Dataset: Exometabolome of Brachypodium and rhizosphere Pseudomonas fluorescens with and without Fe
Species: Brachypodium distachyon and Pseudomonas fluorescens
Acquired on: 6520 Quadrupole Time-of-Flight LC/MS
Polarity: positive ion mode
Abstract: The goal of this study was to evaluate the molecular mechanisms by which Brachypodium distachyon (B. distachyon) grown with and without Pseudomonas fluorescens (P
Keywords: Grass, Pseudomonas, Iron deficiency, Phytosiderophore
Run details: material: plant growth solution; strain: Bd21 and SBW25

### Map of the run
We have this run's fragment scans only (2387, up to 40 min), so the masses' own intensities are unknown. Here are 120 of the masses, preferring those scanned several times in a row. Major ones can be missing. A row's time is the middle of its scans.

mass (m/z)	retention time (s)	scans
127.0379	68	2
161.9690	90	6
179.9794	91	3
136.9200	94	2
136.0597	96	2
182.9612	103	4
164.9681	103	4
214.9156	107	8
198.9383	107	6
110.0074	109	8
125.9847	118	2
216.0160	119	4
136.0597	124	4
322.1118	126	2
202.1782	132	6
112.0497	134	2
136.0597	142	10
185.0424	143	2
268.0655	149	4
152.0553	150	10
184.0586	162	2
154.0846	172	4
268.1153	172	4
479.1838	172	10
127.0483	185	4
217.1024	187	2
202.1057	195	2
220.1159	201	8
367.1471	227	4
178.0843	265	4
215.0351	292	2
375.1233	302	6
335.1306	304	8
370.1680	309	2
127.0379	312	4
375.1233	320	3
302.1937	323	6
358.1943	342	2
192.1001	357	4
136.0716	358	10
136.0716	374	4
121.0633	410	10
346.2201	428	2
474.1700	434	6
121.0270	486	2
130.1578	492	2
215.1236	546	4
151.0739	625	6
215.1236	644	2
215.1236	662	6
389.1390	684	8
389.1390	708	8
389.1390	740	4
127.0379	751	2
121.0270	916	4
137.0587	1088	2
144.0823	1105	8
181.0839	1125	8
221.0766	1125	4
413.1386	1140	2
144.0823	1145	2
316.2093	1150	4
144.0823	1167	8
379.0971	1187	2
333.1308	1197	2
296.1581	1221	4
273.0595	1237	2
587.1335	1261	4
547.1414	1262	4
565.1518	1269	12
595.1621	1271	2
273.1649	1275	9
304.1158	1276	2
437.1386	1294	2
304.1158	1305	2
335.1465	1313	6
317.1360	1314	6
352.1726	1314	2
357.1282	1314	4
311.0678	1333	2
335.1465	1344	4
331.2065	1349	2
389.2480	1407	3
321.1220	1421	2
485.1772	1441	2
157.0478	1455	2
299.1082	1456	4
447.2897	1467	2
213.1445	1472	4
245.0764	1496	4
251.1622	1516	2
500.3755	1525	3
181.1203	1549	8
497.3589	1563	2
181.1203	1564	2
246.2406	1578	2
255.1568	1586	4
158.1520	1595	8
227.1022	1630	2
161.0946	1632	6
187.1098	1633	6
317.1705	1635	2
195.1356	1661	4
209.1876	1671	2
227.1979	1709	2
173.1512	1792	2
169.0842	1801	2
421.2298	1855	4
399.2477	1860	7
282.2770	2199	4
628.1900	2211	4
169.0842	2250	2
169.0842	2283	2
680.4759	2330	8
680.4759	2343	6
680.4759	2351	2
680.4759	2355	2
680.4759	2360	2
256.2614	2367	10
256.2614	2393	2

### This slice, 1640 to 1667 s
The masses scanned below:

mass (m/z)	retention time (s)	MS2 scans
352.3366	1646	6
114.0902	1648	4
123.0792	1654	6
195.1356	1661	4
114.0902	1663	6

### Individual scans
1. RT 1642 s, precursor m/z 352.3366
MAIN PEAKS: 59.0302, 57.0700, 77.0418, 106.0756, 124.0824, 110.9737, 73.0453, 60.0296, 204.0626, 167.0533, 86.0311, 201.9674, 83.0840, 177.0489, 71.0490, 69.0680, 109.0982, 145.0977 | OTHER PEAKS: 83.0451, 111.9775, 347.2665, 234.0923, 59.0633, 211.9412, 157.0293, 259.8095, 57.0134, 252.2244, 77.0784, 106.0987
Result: By mass alone: 83.0840 C6H11+, 71.0490 C4H7O+, 57.0700 C4H9+.

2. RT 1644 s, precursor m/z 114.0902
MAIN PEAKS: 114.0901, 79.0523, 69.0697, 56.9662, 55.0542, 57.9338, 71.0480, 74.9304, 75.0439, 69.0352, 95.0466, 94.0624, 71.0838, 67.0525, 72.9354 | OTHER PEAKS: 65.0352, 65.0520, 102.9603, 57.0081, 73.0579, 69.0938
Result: Composition C6H12NO+; not identified further.

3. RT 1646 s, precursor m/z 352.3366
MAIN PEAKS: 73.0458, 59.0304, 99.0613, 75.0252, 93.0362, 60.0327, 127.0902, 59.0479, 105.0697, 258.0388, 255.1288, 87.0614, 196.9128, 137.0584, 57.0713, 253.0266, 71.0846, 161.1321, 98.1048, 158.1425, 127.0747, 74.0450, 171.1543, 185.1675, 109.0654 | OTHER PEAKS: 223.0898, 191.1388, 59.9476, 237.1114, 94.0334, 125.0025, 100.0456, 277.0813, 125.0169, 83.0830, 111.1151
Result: By mass alone: 127.0747 C7H11O2+, 111.1151 C8H15+, 105.0697 C8H9+, 71.0846 C5H11+, 59.0479 C3H7O+.

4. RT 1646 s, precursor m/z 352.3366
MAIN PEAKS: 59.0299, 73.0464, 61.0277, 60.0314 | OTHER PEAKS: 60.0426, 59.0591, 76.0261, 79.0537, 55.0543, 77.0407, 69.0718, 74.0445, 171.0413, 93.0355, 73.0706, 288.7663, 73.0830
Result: By mass alone: 79.0537 C6H7+, 61.0277 C2H5O2+, 59.0591 C2H7N2+, 55.0543 C4H7+.

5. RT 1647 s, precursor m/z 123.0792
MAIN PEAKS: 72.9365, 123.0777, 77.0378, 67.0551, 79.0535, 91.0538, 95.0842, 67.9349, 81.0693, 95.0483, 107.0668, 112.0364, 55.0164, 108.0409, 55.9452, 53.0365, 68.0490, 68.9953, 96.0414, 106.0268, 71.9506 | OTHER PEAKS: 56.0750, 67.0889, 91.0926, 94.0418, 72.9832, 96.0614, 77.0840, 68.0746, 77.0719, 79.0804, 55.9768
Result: Losses from the precursor: CO to 95.0842, CH4O to 91.0538, C2H2O to 81.0693, C2H6O to 77.0378. By mass alone: 95.0842 C7H11+, 91.0538 C7H7+, 81.0693 C6H9+, 79.0535 C6H7+, 77.0378 C6H5+, 68.0490 C4H6N+, 55.0164 C3H3O+.

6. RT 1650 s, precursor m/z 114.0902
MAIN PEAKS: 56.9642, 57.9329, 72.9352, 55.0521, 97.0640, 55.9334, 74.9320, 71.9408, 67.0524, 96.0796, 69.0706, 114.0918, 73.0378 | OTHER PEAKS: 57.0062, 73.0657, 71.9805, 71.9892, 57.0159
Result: C6H12NO+; most likely C6H11NO as [M+H]+. No structure assigned. Much of the strong signal is not assigned to this ion.

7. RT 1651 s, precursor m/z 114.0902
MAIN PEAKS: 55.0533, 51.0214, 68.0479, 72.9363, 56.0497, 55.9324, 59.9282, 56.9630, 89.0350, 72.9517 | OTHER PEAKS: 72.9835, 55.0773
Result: Composition C6H12NO+; not identified further. Much of the strong signal is not assigned to this ion.

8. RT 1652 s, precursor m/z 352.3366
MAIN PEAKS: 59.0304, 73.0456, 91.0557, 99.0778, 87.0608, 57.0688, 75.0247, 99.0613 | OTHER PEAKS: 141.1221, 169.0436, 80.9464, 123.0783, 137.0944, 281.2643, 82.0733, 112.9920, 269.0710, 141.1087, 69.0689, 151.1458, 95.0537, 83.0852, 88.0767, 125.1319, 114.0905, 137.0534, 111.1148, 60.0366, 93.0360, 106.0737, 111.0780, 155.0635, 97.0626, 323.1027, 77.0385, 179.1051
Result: By mass alone: 125.1319 C9H17+, 83.0852 C6H11+, 77.0385 C6H5+, 69.0689 C5H9+, 57.0688 C4H9+.

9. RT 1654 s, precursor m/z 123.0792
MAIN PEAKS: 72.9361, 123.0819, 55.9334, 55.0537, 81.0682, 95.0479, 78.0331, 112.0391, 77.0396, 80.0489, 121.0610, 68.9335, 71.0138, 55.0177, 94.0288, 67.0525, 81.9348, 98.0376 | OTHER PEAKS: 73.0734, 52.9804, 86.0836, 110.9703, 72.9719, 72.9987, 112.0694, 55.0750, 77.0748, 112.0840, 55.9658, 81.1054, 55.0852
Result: Losses from the precursor: C2H4 to 95.0479, C2H2O to 81.0682, C5H8 to 55.0177. By mass alone: 80.0489 C5H6N+, 78.0331 C5H4N+, 55.0537 C4H7+, 55.0177 C3H3O+.

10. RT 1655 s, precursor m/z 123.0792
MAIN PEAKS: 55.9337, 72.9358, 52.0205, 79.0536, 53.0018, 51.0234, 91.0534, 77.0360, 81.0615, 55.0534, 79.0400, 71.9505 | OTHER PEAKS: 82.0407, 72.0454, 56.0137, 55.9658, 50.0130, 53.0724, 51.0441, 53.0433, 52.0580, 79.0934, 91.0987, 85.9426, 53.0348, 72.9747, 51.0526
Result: C8H11O+; most likely C8H10O as [M+H]+. No structure assigned. Much of the strong signal is not assigned to this ion.

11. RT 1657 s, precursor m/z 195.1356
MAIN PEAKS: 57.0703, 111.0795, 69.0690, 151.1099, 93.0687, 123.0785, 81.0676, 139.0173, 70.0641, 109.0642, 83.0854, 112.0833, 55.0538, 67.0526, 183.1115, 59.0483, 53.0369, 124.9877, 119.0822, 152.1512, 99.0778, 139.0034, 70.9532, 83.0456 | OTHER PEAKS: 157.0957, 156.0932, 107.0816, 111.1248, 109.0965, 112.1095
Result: By mass alone: 109.0642 C7H9O+, 93.0687 C7H9+, 83.0854 C6H11+, 69.0690 C5H9+, 59.0483 C3H7O+, 57.0703 C4H9+, 55.0538 C4H7+.

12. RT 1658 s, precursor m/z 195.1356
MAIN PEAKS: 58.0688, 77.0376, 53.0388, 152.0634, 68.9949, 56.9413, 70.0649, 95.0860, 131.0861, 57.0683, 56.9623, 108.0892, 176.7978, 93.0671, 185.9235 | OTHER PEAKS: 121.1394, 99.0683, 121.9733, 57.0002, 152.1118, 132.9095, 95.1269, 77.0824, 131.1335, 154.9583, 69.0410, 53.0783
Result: By mass alone: 77.0376 C6H5+.

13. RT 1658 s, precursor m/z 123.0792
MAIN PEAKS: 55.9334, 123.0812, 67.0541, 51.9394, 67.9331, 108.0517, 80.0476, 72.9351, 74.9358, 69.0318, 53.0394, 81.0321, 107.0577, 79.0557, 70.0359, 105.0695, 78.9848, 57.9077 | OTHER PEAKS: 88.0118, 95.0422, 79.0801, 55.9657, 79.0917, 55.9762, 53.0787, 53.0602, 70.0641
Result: Losses from the precursor: H2O to 105.0695, C3H6 to 81.0321. By mass alone: 105.0695 C8H9+, 67.0541 C5H7+.

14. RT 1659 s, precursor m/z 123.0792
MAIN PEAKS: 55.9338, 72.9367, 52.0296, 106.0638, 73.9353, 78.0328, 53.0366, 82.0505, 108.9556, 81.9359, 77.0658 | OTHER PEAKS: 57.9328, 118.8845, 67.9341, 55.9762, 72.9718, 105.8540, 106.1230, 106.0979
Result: Ion formula probably C8H11O+. This scan alone may not settle the call. Much of the strong signal is not assigned to this ion.

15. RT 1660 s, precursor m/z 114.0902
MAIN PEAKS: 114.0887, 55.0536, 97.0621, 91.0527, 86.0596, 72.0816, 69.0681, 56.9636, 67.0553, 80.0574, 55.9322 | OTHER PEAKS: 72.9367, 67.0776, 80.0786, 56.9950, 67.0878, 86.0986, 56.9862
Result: Losses from the precursor: C2H4 to 86.0596, CH3NO to 69.0681. By mass alone: 86.0596 C4H8NO+, 55.0536 C4H7+.

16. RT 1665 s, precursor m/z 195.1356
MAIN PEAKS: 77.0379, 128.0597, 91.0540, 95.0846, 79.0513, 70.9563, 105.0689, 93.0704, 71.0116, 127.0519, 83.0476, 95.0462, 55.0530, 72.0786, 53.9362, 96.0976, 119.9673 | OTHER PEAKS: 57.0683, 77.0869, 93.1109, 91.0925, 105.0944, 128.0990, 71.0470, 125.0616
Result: Ion formula probably C12H19O2+. Confidence 0.85.
Peak assignments:
  105.0689: C8H9+ (loss of C4H10O2)
  95.0846: C7H11+
  91.0540: C7H7+
  83.0476: C5H7O+
  77.0379: C6H5+
  71.0116: C3H3O2+
  55.0530: C4H7+
Chance of each structure for C12H18O2 [M+H]+:
  Sedanolide, CCCCC1OC(=O)C2=CCCCC21 (0.23)
  not listed (0.77)

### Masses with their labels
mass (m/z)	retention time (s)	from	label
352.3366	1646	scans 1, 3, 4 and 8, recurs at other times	unassigned (perhaps background, or a peak's tail)
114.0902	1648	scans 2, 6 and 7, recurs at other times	probably C6H11NO [M+H]+ (the spectrum may be mixed) (perhaps background, or a peak's tail)
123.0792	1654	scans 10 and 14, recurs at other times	probably C8H10O [M+H]+ (the spectrum may be mixed) (perhaps background, or a peak's tail)
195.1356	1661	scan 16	tentatively C12H19O2+
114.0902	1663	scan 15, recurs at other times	unassigned (perhaps background, or a peak's tail)